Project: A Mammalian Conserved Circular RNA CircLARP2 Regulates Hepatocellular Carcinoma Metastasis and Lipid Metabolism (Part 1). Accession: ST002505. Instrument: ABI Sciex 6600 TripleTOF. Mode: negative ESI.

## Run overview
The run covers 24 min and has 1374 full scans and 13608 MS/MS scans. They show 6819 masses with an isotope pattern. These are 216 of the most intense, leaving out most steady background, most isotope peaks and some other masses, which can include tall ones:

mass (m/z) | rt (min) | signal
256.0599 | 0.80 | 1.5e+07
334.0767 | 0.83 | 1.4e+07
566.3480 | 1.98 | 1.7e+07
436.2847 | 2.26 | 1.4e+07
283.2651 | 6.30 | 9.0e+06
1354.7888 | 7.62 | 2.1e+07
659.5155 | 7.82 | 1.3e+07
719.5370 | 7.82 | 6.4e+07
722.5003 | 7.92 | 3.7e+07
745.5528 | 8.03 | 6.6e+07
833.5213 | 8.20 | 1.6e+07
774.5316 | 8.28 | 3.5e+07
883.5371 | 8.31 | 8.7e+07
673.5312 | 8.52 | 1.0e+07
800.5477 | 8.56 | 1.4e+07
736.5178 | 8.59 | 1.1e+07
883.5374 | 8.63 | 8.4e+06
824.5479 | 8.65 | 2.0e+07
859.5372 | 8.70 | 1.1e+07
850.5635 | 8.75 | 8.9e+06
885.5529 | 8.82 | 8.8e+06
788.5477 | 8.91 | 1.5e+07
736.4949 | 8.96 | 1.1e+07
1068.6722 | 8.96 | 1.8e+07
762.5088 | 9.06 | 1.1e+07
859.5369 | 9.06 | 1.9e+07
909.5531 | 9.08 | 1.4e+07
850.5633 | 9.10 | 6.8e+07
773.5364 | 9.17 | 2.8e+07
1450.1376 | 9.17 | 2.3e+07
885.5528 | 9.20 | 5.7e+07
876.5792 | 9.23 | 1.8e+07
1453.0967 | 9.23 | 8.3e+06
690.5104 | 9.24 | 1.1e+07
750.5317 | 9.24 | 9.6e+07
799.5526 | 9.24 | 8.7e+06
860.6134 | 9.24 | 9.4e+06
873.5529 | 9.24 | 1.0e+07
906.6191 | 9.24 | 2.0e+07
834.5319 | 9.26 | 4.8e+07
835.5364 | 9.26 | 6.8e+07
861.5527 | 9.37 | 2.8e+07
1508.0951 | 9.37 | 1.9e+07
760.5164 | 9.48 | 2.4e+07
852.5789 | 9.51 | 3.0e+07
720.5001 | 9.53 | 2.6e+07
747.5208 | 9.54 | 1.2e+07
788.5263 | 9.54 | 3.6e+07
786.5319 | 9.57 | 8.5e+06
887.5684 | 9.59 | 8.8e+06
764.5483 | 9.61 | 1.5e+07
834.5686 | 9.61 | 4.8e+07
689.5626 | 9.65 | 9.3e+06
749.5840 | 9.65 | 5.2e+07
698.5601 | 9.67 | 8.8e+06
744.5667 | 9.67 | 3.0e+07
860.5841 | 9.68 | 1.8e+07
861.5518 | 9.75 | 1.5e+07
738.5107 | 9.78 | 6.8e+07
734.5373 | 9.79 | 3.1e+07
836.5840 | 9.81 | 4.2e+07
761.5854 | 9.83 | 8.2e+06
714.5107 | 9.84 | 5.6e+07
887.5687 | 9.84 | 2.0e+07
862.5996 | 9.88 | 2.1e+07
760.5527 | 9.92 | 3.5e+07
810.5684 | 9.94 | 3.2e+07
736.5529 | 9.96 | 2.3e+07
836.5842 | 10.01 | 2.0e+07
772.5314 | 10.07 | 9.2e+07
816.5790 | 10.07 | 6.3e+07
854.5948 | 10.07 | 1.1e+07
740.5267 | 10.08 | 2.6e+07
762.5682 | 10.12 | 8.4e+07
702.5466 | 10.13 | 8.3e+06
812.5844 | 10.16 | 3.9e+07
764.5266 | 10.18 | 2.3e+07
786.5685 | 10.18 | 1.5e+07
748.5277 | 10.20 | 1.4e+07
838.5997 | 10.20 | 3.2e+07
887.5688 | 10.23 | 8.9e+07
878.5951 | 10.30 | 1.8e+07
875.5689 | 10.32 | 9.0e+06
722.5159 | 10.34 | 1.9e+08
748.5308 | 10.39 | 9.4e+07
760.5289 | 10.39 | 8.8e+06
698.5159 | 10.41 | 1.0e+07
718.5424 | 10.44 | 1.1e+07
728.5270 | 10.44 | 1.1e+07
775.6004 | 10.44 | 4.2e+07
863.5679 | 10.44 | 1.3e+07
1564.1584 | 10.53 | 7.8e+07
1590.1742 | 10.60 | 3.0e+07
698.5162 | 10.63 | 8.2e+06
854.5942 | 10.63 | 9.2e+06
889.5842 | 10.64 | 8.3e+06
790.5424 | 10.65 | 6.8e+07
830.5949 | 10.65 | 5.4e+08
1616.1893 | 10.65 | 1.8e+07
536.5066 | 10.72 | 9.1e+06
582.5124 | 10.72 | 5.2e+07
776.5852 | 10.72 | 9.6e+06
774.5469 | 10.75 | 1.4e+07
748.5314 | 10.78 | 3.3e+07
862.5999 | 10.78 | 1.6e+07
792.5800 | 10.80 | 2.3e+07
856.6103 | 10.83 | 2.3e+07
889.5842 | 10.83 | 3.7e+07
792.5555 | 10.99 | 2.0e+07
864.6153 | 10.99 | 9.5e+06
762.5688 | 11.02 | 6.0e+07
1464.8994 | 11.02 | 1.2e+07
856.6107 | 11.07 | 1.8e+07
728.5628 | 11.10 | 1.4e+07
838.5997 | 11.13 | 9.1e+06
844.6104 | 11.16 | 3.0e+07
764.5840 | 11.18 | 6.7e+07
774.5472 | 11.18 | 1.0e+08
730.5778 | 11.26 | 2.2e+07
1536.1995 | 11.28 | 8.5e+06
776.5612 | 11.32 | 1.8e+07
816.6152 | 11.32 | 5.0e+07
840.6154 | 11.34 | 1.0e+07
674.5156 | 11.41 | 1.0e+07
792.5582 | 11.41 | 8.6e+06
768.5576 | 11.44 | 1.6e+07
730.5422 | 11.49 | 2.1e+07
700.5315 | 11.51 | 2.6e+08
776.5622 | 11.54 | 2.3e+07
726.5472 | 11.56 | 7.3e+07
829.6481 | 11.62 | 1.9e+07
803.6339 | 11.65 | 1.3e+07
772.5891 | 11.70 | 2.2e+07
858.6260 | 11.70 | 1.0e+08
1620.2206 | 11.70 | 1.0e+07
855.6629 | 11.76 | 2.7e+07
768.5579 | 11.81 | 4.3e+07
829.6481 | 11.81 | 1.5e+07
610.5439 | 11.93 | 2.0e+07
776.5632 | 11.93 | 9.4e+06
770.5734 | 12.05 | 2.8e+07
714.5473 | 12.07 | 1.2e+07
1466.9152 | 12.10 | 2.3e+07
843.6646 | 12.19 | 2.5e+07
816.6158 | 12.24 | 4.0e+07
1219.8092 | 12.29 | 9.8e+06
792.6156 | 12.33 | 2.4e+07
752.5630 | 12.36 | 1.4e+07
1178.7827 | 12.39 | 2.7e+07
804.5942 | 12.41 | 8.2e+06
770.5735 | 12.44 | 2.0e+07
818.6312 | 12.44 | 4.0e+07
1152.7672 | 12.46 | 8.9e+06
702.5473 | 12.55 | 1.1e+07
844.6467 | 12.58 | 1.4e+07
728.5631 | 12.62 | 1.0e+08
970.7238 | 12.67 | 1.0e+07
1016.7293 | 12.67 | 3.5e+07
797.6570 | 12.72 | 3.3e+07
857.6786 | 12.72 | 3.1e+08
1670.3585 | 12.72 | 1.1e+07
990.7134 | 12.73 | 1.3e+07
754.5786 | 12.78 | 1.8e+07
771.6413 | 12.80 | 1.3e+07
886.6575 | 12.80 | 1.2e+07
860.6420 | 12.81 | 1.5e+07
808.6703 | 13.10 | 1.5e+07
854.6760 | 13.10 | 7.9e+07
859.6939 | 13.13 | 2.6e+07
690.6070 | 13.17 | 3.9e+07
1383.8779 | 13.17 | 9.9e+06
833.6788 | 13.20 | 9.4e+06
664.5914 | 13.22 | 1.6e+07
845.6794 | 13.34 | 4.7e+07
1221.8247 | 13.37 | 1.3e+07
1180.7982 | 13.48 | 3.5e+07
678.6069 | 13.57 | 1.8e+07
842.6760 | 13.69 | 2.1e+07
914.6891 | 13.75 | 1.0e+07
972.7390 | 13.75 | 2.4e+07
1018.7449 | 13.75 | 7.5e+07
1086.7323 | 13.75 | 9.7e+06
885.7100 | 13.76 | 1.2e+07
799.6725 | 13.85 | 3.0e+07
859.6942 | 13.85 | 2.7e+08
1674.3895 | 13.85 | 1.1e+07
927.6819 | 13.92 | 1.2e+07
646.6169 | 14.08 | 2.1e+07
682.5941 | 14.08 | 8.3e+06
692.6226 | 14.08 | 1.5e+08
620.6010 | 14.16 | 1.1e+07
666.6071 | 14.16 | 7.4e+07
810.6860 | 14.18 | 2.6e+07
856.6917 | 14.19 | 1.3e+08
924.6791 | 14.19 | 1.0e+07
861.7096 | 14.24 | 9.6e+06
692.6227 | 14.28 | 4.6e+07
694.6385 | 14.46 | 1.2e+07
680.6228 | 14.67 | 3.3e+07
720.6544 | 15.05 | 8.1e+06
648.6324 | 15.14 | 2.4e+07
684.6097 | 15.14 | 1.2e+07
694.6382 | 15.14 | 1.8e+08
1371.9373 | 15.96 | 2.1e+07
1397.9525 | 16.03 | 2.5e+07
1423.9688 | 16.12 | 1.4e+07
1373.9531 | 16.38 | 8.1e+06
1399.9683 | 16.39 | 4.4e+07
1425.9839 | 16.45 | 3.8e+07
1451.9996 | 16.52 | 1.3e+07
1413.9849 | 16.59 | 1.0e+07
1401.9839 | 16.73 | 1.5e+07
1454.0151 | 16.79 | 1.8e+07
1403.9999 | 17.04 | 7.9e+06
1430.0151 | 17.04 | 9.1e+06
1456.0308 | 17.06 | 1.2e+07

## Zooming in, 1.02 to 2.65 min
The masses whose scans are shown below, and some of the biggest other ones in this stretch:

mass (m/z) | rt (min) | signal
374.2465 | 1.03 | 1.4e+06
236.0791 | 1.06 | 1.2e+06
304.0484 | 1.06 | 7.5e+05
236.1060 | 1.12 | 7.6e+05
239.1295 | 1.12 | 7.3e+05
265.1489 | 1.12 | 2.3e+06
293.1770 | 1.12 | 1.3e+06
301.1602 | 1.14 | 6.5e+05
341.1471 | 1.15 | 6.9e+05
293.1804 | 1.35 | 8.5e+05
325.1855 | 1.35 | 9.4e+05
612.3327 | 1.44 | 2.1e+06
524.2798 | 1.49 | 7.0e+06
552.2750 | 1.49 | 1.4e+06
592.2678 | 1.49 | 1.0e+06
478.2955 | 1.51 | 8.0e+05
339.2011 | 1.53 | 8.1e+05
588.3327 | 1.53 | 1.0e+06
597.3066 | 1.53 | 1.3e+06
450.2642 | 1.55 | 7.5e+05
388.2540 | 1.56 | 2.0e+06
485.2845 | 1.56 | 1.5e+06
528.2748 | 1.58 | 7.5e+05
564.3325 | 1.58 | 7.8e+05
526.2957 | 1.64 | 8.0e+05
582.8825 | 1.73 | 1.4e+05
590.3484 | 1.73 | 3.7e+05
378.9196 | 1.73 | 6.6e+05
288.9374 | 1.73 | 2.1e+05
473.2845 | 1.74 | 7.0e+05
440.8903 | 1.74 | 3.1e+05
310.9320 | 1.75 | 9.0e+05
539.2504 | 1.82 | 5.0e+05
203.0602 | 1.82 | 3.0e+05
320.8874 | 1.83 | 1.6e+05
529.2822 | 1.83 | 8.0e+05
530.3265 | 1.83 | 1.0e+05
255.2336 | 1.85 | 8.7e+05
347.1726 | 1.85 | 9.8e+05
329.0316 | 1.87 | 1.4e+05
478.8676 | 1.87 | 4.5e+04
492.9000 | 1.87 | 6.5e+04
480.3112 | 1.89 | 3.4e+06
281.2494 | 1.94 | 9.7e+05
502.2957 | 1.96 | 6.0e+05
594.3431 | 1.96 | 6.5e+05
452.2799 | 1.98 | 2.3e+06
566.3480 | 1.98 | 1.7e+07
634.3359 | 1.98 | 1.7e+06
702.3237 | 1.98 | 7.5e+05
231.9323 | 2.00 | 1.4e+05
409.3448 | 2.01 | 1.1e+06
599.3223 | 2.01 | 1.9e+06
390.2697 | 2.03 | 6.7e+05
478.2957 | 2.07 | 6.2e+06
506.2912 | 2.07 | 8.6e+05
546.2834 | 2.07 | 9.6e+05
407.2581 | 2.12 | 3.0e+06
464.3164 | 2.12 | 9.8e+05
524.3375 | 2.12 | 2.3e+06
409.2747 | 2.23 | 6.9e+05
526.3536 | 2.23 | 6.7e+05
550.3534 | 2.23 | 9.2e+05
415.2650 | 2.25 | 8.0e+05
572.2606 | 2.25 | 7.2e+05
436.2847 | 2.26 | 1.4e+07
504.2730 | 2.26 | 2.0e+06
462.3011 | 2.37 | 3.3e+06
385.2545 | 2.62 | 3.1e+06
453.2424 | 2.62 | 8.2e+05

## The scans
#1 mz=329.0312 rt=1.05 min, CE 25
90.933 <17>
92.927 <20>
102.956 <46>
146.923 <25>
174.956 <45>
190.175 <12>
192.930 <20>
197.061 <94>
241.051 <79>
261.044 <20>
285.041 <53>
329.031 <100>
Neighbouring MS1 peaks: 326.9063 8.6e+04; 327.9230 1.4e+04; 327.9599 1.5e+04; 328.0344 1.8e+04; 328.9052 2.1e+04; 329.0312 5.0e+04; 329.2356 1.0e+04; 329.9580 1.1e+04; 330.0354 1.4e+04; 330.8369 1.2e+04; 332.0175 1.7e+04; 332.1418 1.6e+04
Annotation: C16H9O8-; most likely C16H10O8 as [M-H]-. No structure assigned. Class: Carboxylic acids and derivatives.
Structure candidates for C16H10O8 [M-H]-, most likely first:
  4-(3,4-dicarboxyphenyl)phthalic acid, O=C(O)c1ccc(-c2ccc(C(=O)O)c(C(=O)O)c2)cc1C(=O)O (27%)
  5-(3,5-dicarboxyphenyl)benzene-1,3-dicarboxylic acid, O=C(O)c1cc(C(=O)O)cc(-c2cc(C(=O)O)cc(C(=O)O)c2)c1 (17%)
  4-(2,4-dicarboxyphenyl)benzene-1,3-dicarboxylic acid, O=C(O)c1ccc(-c2ccc(C(=O)O)cc2C(=O)O)c(C(=O)O)c1 (4%)
  2-(2,5-dicarboxyphenyl)terephthalic acid, O=C(O)c1ccc(C(=O)O)c(-c2cc(C(=O)O)ccc2C(=O)O)c1 (3%)
  other (49%)

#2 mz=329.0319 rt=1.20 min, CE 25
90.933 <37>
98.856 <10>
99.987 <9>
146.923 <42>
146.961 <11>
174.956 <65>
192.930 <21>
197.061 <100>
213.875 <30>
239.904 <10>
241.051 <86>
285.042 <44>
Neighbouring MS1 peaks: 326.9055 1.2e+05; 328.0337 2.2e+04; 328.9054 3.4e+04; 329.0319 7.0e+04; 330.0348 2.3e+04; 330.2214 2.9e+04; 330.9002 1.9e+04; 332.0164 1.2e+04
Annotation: C16H9O8-; most likely C16H10O8 as [M-H]-. No structure assigned.
Structure candidates for C16H10O8 [M-H]-, most likely first:
  4-(3,4-dicarboxyphenyl)phthalic acid, O=C(O)c1ccc(-c2ccc(C(=O)O)c(C(=O)O)c2)cc1C(=O)O (35%)
  5-(3,5-dicarboxyphenyl)benzene-1,3-dicarboxylic acid, O=C(O)c1cc(C(=O)O)cc(-c2cc(C(=O)O)cc(C(=O)O)c2)c1 (17%)
  4-(2,4-dicarboxyphenyl)benzene-1,3-dicarboxylic acid, O=C(O)c1ccc(-c2ccc(C(=O)O)cc2C(=O)O)c(C(=O)O)c1 (4%)
  3-(3,4-dicarboxyphenyl)phthalic acid, O=C(O)c1ccc(-c2cccc(C(=O)O)c2C(=O)O)cc1C(=O)O (3%)
  2-(2,5-dicarboxyphenyl)terephthalic acid, O=C(O)c1ccc(C(=O)O)c(-c2cc(C(=O)O)ccc2C(=O)O)c1 (3%)
  other (38%)

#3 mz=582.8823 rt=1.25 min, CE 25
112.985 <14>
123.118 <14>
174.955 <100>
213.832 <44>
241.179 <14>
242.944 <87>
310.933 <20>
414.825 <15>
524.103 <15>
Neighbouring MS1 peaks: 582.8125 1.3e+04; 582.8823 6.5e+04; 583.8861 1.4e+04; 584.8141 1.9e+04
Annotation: Likely inorganic or metal-containing ion.

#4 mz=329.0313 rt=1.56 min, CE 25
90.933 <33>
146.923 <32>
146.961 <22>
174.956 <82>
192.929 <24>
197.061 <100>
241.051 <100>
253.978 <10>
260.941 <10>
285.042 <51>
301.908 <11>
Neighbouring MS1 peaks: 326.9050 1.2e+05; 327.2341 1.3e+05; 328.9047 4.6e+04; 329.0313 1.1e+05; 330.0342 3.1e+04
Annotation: C16H9O8-; most likely C16H10O8 as [M-H]-. No structure assigned.
Structure candidates for C16H10O8 [M-H]-, most likely first:
  4-(3,4-dicarboxyphenyl)phthalic acid, O=C(O)c1ccc(-c2ccc(C(=O)O)c(C(=O)O)c2)cc1C(=O)O (35%)
  5-(3,5-dicarboxyphenyl)benzene-1,3-dicarboxylic acid, O=C(O)c1cc(C(=O)O)cc(-c2cc(C(=O)O)cc(C(=O)O)c2)c1 (17%)
  4-(2,4-dicarboxyphenyl)benzene-1,3-dicarboxylic acid, O=C(O)c1ccc(-c2ccc(C(=O)O)cc2C(=O)O)c(C(=O)O)c1 (4%)
  3-(3,4-dicarboxyphenyl)phthalic acid, O=C(O)c1ccc(-c2cccc(C(=O)O)c2C(=O)O)cc1C(=O)O (3%)
  2-(2,5-dicarboxyphenyl)terephthalic acid, O=C(O)c1ccc(C(=O)O)c(-c2cc(C(=O)O)ccc2C(=O)O)c1 (3%)
  other (38%)

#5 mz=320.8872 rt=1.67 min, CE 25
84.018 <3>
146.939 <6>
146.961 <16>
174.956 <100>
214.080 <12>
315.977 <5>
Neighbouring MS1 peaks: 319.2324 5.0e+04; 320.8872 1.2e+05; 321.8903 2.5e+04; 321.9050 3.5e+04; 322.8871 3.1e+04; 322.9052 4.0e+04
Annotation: Likely inorganic or metal-containing ion.

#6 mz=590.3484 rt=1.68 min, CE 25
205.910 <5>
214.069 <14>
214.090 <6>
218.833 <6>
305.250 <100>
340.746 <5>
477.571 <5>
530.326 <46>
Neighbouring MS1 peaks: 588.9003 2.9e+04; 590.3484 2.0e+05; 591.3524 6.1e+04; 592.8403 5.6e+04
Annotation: [M+HCOO]- of LPC 20:3, C28H52NO7P (rule-based lipid annotation).

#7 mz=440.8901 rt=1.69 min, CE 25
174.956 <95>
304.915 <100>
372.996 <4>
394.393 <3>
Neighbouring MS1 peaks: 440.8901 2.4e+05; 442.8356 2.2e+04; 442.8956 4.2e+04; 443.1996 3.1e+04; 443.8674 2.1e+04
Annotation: Likely inorganic or metal-containing ion. A better scan would help confirm this.

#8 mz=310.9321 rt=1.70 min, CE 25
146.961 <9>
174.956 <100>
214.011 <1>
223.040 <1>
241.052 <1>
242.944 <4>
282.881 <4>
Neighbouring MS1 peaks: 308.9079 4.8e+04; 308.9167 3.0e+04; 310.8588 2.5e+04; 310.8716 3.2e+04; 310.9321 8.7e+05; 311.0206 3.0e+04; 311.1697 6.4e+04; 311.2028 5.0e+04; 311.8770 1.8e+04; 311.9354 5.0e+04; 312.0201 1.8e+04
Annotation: Likely inorganic or metal-containing ion.

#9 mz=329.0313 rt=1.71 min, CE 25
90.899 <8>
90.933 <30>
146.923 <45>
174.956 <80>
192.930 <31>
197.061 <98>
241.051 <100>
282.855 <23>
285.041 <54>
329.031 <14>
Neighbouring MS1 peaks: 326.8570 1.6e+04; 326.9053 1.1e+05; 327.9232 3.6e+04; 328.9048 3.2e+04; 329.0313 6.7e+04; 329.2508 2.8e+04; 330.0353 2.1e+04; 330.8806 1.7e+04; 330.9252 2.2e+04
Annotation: C16H9O8-; most likely C16H10O8 as [M-H]-. No structure assigned. Class: Carboxylic acids and derivatives.
Structure candidates for C16H10O8 [M-H]-, most likely first:
  4-(3,4-dicarboxyphenyl)phthalic acid, O=C(O)c1ccc(-c2ccc(C(=O)O)c(C(=O)O)c2)cc1C(=O)O (35%)
  5-(3,5-dicarboxyphenyl)benzene-1,3-dicarboxylic acid, O=C(O)c1cc(C(=O)O)cc(-c2cc(C(=O)O)cc(C(=O)O)c2)c1 (17%)
  4-(2,4-dicarboxyphenyl)benzene-1,3-dicarboxylic acid, O=C(O)c1ccc(-c2ccc(C(=O)O)cc2C(=O)O)c(C(=O)O)c1 (4%)
  3-(3,4-dicarboxyphenyl)phthalic acid, O=C(O)c1ccc(-c2cccc(C(=O)O)c2C(=O)O)cc1C(=O)O (3%)
  2-(2,5-dicarboxyphenyl)terephthalic acid, O=C(O)c1ccc(C(=O)O)c(-c2cc(C(=O)O)ccc2C(=O)O)c1 (3%)
  other (38%)

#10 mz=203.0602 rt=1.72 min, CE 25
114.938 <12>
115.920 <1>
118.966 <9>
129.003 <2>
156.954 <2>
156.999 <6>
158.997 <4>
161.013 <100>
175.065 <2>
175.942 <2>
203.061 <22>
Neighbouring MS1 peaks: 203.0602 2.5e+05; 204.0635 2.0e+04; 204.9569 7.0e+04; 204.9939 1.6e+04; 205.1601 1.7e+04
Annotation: Mass differences fit C3H6 to 161.013. Tentative formulas, best first: C7H12N2O3P- 0.12.

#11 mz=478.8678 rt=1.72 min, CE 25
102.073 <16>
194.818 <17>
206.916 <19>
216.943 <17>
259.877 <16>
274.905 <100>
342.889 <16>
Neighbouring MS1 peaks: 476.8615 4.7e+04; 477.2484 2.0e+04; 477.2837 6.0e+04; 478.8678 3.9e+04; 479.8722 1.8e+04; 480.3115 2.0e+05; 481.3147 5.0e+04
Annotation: Likely inorganic or metal-containing ion.

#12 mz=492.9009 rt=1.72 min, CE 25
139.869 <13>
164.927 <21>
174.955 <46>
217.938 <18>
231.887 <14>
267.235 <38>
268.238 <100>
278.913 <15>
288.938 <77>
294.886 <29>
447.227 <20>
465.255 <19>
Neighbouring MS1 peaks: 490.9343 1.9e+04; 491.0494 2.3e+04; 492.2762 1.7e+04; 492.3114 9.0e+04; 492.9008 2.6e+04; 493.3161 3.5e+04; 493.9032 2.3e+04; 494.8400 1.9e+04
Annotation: Likely inorganic or metal-containing ion. The spectrum may be mixed.

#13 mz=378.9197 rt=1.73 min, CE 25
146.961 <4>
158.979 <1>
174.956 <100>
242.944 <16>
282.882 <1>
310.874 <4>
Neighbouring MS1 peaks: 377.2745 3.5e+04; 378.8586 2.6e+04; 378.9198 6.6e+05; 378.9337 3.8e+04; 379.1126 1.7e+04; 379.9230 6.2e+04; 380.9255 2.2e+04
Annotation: Likely inorganic or metal-containing ion.

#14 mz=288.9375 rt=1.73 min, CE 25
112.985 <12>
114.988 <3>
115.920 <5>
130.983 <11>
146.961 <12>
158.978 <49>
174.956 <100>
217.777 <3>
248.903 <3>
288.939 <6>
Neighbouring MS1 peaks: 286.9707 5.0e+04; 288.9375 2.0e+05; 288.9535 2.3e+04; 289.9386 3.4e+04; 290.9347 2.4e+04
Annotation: Likely inorganic or metal-containing ion.

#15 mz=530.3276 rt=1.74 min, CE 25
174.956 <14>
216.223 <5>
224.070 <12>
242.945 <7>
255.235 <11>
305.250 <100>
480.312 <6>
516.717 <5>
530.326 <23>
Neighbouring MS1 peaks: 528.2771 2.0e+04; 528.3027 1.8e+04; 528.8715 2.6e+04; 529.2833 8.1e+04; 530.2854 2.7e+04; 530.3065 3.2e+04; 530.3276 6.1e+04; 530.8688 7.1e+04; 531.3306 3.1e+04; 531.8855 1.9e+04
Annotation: C27H49NO7P-; most likely C27H50NO7P as [M-H]-. No structure assigned. Class: Glycerophospholipids.
Structure candidates for C27H50NO7P [M-H]-, most likely first:
  CCCCCCCCC=CCC=CCC=CCCCC(=O)OCC(O)COP(=O)(O)OCCN(C)C (in silico) (12%)
  other (88%)

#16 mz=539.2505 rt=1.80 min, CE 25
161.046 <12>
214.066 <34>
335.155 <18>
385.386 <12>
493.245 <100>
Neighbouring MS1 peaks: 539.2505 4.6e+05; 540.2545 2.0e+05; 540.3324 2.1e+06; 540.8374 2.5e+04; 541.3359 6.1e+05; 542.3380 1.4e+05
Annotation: Mass differences fit CH2O2 to 493.245.

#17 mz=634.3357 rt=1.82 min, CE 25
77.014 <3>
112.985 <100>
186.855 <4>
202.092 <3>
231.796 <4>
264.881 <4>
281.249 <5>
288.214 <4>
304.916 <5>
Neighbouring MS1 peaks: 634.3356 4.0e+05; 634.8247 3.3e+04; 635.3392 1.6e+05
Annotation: Composition C28H54NNaO11P-; not identified further. This ion alone may not settle the call.

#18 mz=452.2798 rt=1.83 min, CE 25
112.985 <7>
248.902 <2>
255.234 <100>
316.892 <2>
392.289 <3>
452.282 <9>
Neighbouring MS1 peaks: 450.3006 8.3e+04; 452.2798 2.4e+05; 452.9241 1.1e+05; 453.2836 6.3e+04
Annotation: Tentatively the lipid LPE 16:0 (C21H44NO7P, [M-H]-).

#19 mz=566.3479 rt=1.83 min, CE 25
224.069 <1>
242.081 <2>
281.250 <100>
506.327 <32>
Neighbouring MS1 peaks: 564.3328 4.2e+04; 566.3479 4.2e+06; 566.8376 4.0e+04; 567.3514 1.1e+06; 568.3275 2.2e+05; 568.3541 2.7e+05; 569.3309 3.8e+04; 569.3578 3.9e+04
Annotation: C27H53NO9P-; most likely C26H52NO7P as [M+HCOO]-. No structure assigned. Class: Glycerophospholipids.

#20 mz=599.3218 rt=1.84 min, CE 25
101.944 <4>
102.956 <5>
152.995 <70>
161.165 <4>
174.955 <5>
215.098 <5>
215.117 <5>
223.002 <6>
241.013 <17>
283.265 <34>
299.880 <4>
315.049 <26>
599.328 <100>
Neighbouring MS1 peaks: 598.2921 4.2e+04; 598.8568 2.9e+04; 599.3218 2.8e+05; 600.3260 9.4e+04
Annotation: lysophosphatidylinositol; LPI 18:0; C27H53O12P; [M-H]-.

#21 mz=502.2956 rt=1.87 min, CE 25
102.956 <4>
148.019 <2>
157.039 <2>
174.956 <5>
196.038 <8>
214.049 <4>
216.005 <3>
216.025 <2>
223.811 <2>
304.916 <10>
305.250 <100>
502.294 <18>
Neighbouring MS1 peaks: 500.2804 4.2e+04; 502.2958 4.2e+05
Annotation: LPE 20:3, C25H46NO7P, [M-H]-; lysophosphatidylethanolamine by its class-specific fragments.

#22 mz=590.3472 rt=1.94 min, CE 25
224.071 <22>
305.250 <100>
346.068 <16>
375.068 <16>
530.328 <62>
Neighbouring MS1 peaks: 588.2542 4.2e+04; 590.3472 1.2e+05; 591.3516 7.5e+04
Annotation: Fragments are those of a lysophosphatidylcholine. Mass fits LPC 20:3, C28H52NO7P, as [M+HCOO]-.

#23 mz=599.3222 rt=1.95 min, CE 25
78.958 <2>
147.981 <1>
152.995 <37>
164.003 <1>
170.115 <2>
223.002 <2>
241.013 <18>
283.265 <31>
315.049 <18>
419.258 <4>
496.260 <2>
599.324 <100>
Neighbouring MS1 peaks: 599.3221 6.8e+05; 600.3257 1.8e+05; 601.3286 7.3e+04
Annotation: lysophosphatidylinositol; LPI 18:0; C27H53O12P; [M-H]-.

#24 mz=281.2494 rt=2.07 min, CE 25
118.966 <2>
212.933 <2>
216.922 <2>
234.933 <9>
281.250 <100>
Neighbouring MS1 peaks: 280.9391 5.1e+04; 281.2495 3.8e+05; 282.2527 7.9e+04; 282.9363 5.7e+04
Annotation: Likely inorganic or metal-containing ion.

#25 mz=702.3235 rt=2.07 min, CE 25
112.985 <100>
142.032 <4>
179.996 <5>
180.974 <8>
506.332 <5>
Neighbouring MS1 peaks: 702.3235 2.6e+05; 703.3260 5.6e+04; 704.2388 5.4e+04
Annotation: No confident match or formula.

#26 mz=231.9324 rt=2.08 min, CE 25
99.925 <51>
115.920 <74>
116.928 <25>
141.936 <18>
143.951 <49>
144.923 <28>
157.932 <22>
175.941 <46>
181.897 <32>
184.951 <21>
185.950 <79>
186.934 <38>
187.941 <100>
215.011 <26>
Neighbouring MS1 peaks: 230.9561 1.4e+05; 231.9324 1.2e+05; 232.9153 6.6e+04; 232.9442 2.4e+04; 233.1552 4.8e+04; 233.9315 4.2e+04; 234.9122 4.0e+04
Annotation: Likely inorganic or metal-containing ion.

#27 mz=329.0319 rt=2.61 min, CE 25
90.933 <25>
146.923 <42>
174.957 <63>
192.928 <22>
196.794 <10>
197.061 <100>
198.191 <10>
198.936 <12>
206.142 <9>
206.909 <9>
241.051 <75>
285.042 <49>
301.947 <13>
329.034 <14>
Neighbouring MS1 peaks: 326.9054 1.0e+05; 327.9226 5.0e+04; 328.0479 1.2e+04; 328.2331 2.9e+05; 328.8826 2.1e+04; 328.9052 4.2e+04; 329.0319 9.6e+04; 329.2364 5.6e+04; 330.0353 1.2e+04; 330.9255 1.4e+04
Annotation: C16H9O8-; most likely C16H10O8 as [M-H]-. No structure assigned. Class: Carboxylic acids and derivatives.
Structure candidates for C16H10O8 [M-H]-, most likely first:
  4-(3,4-dicarboxyphenyl)phthalic acid, O=C(O)c1ccc(-c2ccc(C(=O)O)c(C(=O)O)c2)cc1C(=O)O (35%)
  5-(3,5-dicarboxyphenyl)benzene-1,3-dicarboxylic acid, O=C(O)c1cc(C(=O)O)cc(-c2cc(C(=O)O)cc(C(=O)O)c2)c1 (17%)
  4-(2,4-dicarboxyphenyl)benzene-1,3-dicarboxylic acid, O=C(O)c1ccc(-c2ccc(C(=O)O)cc2C(=O)O)c(C(=O)O)c1 (4%)
  3-(3,4-dicarboxyphenyl)phthalic acid, O=C(O)c1ccc(-c2cccc(C(=O)O)c2C(=O)O)cc1C(=O)O (3%)
  2-(2,5-dicarboxyphenyl)terephthalic acid, O=C(O)c1ccc(C(=O)O)c(-c2cc(C(=O)O)ccc2C(=O)O)c1 (3%)
  other (38%)

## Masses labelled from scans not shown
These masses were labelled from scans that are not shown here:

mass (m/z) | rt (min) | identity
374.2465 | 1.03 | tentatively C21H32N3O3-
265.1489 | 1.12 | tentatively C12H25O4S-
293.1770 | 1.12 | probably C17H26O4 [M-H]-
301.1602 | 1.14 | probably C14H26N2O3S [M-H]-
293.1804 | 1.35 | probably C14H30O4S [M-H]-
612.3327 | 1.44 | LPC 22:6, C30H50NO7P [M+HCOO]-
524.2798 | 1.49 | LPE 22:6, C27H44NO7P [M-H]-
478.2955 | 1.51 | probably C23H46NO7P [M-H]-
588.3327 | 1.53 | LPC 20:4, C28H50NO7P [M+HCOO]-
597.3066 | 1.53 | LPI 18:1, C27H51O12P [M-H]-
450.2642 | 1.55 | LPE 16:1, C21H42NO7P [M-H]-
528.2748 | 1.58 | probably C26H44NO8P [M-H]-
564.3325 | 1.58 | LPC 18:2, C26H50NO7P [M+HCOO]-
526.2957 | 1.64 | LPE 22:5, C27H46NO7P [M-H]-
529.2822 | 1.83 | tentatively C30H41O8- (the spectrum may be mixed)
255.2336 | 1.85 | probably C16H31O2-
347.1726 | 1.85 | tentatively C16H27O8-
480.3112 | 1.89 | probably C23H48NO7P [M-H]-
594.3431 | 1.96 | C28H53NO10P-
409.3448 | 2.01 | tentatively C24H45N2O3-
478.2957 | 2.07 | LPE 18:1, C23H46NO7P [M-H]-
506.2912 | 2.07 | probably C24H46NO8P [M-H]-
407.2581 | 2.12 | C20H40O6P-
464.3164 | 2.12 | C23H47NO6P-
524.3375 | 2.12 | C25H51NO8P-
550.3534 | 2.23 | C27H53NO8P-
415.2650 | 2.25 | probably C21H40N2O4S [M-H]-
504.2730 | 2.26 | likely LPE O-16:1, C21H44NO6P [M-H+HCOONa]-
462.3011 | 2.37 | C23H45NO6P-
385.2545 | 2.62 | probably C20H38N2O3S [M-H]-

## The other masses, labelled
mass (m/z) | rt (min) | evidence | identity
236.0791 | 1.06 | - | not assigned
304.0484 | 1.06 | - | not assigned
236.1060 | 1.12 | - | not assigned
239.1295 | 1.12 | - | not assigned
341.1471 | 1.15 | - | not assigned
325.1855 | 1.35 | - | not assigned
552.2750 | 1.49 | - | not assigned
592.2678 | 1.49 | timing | probably [M-H+HCOONa]- of the molecule that gives 524.2798 (LPE 22:6)
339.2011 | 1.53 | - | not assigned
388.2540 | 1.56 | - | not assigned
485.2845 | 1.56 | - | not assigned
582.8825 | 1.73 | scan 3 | probably an inorganic or metal-containing ion
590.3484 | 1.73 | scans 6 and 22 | LPC 20:3, C28H52NO7P [M+HCOO]-
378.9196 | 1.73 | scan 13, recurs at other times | probably an inorganic or metal-containing ion (perhaps background, or a peak's tail)
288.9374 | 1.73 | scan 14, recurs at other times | probably an inorganic or metal-containing ion (perhaps background, or a peak's tail)
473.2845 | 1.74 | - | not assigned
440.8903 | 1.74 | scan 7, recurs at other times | probably an inorganic or metal-containing ion (perhaps background, or a peak's tail)
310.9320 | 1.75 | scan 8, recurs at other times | probably an inorganic or metal-containing ion (perhaps background, or a peak's tail)
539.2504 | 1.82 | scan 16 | not assigned
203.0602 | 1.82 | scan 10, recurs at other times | not assigned (perhaps background, or a peak's tail)
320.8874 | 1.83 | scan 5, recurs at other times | probably an inorganic or metal-containing ion (perhaps background, or a peak's tail)
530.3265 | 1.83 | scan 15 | probably C27H50NO7P [M-H]-
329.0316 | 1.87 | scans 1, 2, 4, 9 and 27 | probably C16H10O8 [M-H]-
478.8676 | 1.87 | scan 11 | probably an inorganic or metal-containing ion
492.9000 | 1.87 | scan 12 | probably an inorganic or metal-containing ion
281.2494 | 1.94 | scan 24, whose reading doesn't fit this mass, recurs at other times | not assigned (perhaps background, or a peak's tail)
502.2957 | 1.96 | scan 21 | LPE 20:3, C25H46NO7P [M-H]-
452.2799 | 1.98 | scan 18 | tentatively LPE 16:0, C21H44NO7P [M-H]-
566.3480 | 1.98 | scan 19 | probably C26H52NO7P [M+HCOO]-
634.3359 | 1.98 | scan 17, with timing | probably [M+HCOO+HCOONa]- of the molecule that gives 566.3480 (C26H52NO7P)
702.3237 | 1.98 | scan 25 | not assigned
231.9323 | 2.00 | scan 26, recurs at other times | probably an inorganic or metal-containing ion (perhaps background, or a peak's tail)
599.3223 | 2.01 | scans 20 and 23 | LPI 18:0, C27H53O12P [M-H]-
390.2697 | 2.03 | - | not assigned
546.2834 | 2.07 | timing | probably [M-H+HCOONa]- of the molecule that gives 478.2957 (LPE 18:1)
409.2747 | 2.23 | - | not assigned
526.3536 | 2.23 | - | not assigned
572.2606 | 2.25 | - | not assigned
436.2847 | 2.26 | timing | probably [M-H]- of the molecule that gives 504.2730 (likely LPE O-16:1)
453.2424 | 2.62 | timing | probably [M-H+HCOONa]- of the molecule that gives 385.2545 (C20H38N2O3S)

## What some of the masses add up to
- At 1.49 min, 2 masses probably come from one molecule, LPE 22:6 (C27H44NO7P): 524.2798 [M-H]- and 592.2678 [M-H+HCOONa]-.
- At 1.98 min, 2 masses probably come from one molecule, C26H52NO7P: 566.3480 [M+HCOO]- and 634.3359 [M+HCOO+HCOONa]-.
- At 2.07 min, 2 masses probably come from one molecule, LPE 18:1 (C23H46NO7P): 478.2957 [M-H]- and 546.2834 [M-H+HCOONa]-.
- At 2.26 min, 2 masses probably come from one molecule, likely LPE O-16:1 (C21H44NO6P): 504.2730 [M-H+HCOONa]- and 436.2847 [M-H]-.
- At 2.62 min, 2 masses probably come from one molecule, C20H38N2O3S: 385.2545 [M-H]- and 453.2424 [M-H+HCOONa]-.